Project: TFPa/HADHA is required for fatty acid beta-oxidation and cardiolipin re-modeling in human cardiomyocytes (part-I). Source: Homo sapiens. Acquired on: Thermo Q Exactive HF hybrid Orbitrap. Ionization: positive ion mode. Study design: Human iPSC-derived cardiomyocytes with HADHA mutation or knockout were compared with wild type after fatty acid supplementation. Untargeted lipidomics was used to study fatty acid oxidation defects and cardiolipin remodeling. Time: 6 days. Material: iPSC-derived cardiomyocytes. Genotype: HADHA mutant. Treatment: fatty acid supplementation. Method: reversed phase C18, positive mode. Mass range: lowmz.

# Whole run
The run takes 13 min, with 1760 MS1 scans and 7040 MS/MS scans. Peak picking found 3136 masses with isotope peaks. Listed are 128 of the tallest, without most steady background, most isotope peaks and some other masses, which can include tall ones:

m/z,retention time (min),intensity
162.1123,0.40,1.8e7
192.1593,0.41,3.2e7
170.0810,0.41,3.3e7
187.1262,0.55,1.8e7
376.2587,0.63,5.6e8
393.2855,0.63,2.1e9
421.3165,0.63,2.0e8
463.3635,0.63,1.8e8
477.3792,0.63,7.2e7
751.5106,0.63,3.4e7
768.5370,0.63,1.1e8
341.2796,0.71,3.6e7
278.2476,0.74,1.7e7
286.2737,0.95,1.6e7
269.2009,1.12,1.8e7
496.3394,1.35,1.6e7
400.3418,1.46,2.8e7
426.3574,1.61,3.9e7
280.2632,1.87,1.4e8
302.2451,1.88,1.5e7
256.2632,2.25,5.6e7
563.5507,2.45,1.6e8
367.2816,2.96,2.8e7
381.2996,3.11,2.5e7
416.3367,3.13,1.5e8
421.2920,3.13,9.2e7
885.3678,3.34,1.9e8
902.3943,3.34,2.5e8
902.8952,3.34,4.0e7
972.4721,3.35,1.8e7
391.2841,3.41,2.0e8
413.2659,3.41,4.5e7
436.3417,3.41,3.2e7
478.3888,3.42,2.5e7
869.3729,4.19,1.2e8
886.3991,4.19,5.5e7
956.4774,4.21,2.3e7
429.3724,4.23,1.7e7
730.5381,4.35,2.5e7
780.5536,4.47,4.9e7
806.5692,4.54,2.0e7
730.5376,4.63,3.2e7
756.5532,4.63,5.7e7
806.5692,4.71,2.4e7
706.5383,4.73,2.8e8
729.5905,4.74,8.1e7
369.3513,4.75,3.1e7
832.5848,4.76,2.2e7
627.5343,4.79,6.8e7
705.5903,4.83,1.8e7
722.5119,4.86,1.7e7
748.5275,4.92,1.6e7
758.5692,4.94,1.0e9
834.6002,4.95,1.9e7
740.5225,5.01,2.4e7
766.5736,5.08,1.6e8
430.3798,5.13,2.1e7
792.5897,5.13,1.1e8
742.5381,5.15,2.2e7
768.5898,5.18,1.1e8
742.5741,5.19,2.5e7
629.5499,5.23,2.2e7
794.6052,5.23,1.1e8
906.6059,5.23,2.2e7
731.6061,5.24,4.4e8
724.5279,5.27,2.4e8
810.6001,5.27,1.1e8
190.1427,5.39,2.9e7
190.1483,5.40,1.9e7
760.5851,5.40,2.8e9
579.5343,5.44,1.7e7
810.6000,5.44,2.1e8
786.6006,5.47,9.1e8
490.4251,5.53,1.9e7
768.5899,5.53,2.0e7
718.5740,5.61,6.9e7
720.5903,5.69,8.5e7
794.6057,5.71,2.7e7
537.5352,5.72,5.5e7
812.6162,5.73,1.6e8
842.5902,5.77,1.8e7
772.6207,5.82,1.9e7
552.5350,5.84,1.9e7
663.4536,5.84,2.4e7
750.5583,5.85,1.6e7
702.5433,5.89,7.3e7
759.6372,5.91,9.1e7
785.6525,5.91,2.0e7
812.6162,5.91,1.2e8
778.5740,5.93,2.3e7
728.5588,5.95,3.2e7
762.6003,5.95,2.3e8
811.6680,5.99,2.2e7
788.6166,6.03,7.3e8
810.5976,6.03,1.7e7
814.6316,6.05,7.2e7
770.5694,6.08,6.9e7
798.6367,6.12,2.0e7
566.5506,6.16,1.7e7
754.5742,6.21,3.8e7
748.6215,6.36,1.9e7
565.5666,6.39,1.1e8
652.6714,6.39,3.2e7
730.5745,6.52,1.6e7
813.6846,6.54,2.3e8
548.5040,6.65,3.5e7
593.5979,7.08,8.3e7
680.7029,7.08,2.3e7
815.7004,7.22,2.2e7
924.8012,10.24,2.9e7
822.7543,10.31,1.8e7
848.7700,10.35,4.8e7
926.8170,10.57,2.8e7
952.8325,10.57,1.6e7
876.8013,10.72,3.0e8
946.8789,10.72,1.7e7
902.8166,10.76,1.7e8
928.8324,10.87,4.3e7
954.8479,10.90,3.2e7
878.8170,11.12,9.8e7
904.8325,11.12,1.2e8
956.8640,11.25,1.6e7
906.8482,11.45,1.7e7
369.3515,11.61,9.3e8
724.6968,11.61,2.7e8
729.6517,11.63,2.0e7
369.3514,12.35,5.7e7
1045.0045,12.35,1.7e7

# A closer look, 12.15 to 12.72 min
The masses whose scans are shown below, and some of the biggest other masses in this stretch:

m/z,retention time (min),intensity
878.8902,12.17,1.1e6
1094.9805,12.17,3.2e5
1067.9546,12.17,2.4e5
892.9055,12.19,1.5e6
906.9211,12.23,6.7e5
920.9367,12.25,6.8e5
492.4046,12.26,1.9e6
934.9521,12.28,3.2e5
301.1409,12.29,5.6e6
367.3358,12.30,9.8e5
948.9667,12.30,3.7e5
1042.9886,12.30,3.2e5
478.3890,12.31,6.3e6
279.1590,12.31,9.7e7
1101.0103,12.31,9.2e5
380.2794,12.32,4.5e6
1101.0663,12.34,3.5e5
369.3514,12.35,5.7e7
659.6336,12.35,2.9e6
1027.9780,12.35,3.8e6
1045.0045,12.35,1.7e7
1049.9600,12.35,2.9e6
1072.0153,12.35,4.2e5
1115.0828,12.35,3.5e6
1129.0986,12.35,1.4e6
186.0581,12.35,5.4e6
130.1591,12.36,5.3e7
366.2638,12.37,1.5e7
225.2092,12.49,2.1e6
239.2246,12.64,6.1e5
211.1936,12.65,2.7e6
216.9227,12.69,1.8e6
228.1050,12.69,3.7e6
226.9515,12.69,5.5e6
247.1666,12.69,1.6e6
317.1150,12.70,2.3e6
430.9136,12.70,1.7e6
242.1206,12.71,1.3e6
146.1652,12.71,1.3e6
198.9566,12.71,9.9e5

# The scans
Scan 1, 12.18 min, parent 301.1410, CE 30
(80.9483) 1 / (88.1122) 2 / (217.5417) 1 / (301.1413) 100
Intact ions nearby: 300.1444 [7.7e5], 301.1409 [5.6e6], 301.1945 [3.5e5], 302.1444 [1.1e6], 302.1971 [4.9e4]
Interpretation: Composition C16H22NaO4+; not identified further. This ion alone may not settle the call.

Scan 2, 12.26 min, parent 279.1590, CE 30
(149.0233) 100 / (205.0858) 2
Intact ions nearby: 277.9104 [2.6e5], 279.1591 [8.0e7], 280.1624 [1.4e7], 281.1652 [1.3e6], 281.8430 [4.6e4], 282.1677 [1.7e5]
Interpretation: Tentatively Dibutyl phthalate, CCCCOC(=O)c1ccccc1C(=O)OCCCC or a related isomer (C16H22O4, [M+H]+). Class: Benzene and substituted derivatives.
Annotated peaks:
m/z 149.0233 C8H5O3+
Candidates for C16H22O4 [M+H]+, with the chance of each:
Dibutyl phthalate, CCCCOC(=O)c1ccccc1C(=O)OCCCC: 0.44
Diisobutyl phthalate, CC(C)COC(=O)c1ccccc1C(=O)OCC(C)C: 0.06
Octyl hydrogen phthalate, CCCCCCCCOC(=O)c1ccccc1C(=O)O: 0.05
something else: 0.45

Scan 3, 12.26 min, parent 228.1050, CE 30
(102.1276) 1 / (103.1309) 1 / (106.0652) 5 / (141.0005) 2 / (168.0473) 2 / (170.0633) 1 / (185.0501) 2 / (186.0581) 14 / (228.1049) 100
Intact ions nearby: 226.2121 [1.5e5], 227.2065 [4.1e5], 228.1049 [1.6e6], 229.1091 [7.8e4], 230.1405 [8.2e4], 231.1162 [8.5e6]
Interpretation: Losses from the precursor: C3H6 to 186.0581. Ranked ion formulas (unconfirmed): C11H18NO2S+ 0.86. If right, neutral C11H17NO2S, [M+H]+. Under C11H18NO2S+: fragments: 186.0581 C8H12NO2S+, 168.0473 C8H10NOS+, 141.0005 C6H5O2S+, 106.0652 C7H8N+.

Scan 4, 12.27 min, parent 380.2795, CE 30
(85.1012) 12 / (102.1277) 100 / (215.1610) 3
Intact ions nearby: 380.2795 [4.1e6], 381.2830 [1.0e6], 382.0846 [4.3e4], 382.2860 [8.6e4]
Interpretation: Tentative composition C22H38NO4+.
Annotated peaks:
m/z 85.1012 C6H13+
m/z 102.1277 C6H16N+

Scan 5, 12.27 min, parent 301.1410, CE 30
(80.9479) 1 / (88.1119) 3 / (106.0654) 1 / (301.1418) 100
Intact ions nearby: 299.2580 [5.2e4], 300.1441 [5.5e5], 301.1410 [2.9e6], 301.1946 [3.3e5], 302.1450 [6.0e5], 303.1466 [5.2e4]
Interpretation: Composition C16H22NaO4+; not identified further. This ion alone may not settle the call.

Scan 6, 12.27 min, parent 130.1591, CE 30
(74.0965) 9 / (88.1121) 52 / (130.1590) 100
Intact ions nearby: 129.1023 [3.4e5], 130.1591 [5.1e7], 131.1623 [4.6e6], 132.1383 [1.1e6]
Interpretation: Composition C8H20N+; not identified further. Class: Organonitrogen compounds.
Annotated peaks:
m/z 74.0965 C4H12N+ (C4H8 lost)
m/z 88.1121 C5H14N+ (C3H6 lost)
m/z 130.1590 precursor

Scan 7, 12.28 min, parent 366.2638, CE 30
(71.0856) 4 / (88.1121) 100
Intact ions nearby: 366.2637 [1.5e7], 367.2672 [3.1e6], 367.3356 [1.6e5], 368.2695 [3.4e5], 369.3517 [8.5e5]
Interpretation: Tentative composition C21H36NO4+.
Annotated peaks:
m/z 88.1121 C5H14N+

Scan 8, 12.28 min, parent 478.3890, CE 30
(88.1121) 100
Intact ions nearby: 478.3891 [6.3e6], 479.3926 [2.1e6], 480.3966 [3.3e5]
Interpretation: Composition C29H52NO4+; not identified further. Class: Steroids and steroid derivatives. A better scan would help confirm this.
Annotated peaks:
m/z 88.1121 C5H14N+

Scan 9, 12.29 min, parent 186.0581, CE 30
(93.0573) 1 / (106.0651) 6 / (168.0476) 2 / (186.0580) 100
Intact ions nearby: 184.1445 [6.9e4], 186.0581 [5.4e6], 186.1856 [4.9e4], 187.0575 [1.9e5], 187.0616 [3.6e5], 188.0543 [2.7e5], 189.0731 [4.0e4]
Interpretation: Tentative composition C8H12NO2S+. The call may need more than this one scan.
Annotated peaks:
m/z 93.0573 C6H7N+•
m/z 106.0651 C7H8N+ (CH4O2S lost)
m/z 168.0476 C8H10NOS+ (H2O lost)
m/z 186.0580 precursor

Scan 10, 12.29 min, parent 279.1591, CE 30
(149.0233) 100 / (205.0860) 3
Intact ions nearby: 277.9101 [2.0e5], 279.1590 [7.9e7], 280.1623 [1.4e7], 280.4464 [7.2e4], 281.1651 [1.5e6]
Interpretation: Tentatively Dibutyl phthalate, CCCCOC(=O)c1ccccc1C(=O)OCCCC or a related isomer (C16H22O4, [M+H]+). Class: Benzene and substituted derivatives.
Annotated peaks:
m/z 149.0233 C8H5O3+
Candidates for C16H22O4 [M+H]+, with the chance of each:
Dibutyl phthalate, CCCCOC(=O)c1ccccc1C(=O)OCCCC: 0.44
Diisobutyl phthalate, CC(C)COC(=O)c1ccccc1C(=O)OCC(C)C: 0.04
Butyl isobutyl phthalate, CCCCOC(=O)c1ccccc1C(=O)OCC(C)C: 0.04
Octyl hydrogen phthalate, CCCCCCCCOC(=O)c1ccccc1C(=O)O: 0.04
something else: 0.44

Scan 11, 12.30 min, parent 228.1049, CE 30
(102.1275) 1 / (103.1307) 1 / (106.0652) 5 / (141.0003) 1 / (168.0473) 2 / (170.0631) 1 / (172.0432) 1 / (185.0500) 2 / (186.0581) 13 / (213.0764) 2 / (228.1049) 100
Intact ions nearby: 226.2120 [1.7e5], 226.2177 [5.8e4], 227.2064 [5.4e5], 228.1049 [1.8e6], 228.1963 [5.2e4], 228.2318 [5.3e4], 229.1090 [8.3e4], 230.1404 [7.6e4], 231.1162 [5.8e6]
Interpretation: Losses from the precursor: C3H6 to 186.0581. Ranked ion formulas (unconfirmed): C11H18NO2S+ 0.80. If right, neutral C11H17NO2S, [M+H]+. Under C11H18NO2S+: assigned product ions: 186.0581 C8H12NO2S+, 172.0432 C7H10NO2S+, 170.0631 C8H12NOS+, 168.0473 C8H10NOS+, 141.0003 C6H5O2S+, 106.0652 C7H8N+.

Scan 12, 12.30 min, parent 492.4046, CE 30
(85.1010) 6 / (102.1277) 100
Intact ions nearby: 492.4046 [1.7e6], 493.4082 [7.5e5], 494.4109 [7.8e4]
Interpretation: Tentative composition C30H54NO4+.
Annotated peaks:
m/z 85.1010 C6H13+
m/z 102.1277 C6H16N+

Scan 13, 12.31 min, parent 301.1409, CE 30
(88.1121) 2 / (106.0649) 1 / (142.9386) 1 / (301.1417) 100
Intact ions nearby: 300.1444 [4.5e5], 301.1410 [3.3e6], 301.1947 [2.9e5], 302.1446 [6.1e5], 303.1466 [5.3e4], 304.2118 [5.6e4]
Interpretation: Composition C16H22NaO4+; not identified further. This ion alone may not settle the call.

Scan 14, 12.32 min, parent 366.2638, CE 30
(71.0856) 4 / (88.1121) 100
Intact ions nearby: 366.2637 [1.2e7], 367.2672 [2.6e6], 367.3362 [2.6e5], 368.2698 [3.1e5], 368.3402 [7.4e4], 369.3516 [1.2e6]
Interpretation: Tentative composition C21H36NO4+.
Annotated peaks:
m/z 88.1121 C5H14N+

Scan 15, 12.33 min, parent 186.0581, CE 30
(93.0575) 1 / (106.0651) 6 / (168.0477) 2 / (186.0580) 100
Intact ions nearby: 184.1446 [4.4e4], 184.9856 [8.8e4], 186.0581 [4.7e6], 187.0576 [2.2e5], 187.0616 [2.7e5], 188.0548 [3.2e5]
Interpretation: Tentative composition C8H12NO2S+. The call may need more than this one scan.
Annotated peaks:
m/z 93.0575 C6H7N+•
m/z 106.0651 C7H8N+ (CH4O2S lost)
m/z 168.0477 C8H10NOS+ (H2O lost)
m/z 186.0580 precursor

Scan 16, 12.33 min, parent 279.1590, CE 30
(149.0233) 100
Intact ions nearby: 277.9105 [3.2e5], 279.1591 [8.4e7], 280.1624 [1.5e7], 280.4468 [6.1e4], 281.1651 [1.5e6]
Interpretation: Tentatively Dibutyl phthalate, CCCCOC(=O)c1ccccc1C(=O)OCCCC or a related isomer (C16H22O4, [M+H]+). Class: Benzene and substituted derivatives.
Annotated peaks:
m/z 149.0233 C8H5O3+
Candidates for C16H22O4 [M+H]+, with the chance of each:
Dibutyl phthalate, CCCCOC(=O)c1ccccc1C(=O)OCCCC: 0.44
Diisobutyl phthalate, CC(C)COC(=O)c1ccccc1C(=O)OCC(C)C: 0.05
Octyl hydrogen phthalate, CCCCCCCCOC(=O)c1ccccc1C(=O)O: 0.05
something else: 0.46

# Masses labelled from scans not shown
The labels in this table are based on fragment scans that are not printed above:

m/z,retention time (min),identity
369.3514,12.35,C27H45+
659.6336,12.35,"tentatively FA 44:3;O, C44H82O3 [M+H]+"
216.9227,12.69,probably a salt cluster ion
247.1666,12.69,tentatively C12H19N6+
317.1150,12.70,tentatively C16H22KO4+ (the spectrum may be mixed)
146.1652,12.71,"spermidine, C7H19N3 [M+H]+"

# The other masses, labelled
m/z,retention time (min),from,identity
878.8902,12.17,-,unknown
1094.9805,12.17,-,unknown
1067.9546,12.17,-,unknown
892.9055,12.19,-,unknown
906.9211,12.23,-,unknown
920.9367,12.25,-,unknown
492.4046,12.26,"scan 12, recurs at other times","tentatively C30H54NO4+ (perhaps background, or a peak's tail)"
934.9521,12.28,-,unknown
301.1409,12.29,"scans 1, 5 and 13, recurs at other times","probably C16H22NaO4+ (perhaps background, or a peak's tail)"
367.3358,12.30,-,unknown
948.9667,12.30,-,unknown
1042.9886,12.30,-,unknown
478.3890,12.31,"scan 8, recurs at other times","probably C29H52NO4+ (perhaps background, or a peak's tail)"
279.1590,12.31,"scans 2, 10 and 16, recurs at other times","tentatively Dibutyl phthalate or an isomer, C16H22O4 [M+H]+, usually a lab contaminant (perhaps background, or a peak's tail)"
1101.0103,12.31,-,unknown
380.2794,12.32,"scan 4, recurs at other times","tentatively C22H38NO4+ (perhaps background, or a peak's tail)"
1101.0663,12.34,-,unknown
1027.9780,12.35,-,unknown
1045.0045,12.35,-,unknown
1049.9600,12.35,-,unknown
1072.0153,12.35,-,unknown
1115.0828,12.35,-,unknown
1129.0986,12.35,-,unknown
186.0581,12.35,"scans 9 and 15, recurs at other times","tentatively C8H12NO2S+ (perhaps background, or a peak's tail)"
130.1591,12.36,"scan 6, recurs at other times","C8H20N+ (perhaps background, or a peak's tail)"
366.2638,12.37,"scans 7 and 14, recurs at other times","tentatively C21H36NO4+ (perhaps background, or a peak's tail)"
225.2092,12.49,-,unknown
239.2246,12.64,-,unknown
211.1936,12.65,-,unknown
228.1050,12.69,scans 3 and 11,unknown
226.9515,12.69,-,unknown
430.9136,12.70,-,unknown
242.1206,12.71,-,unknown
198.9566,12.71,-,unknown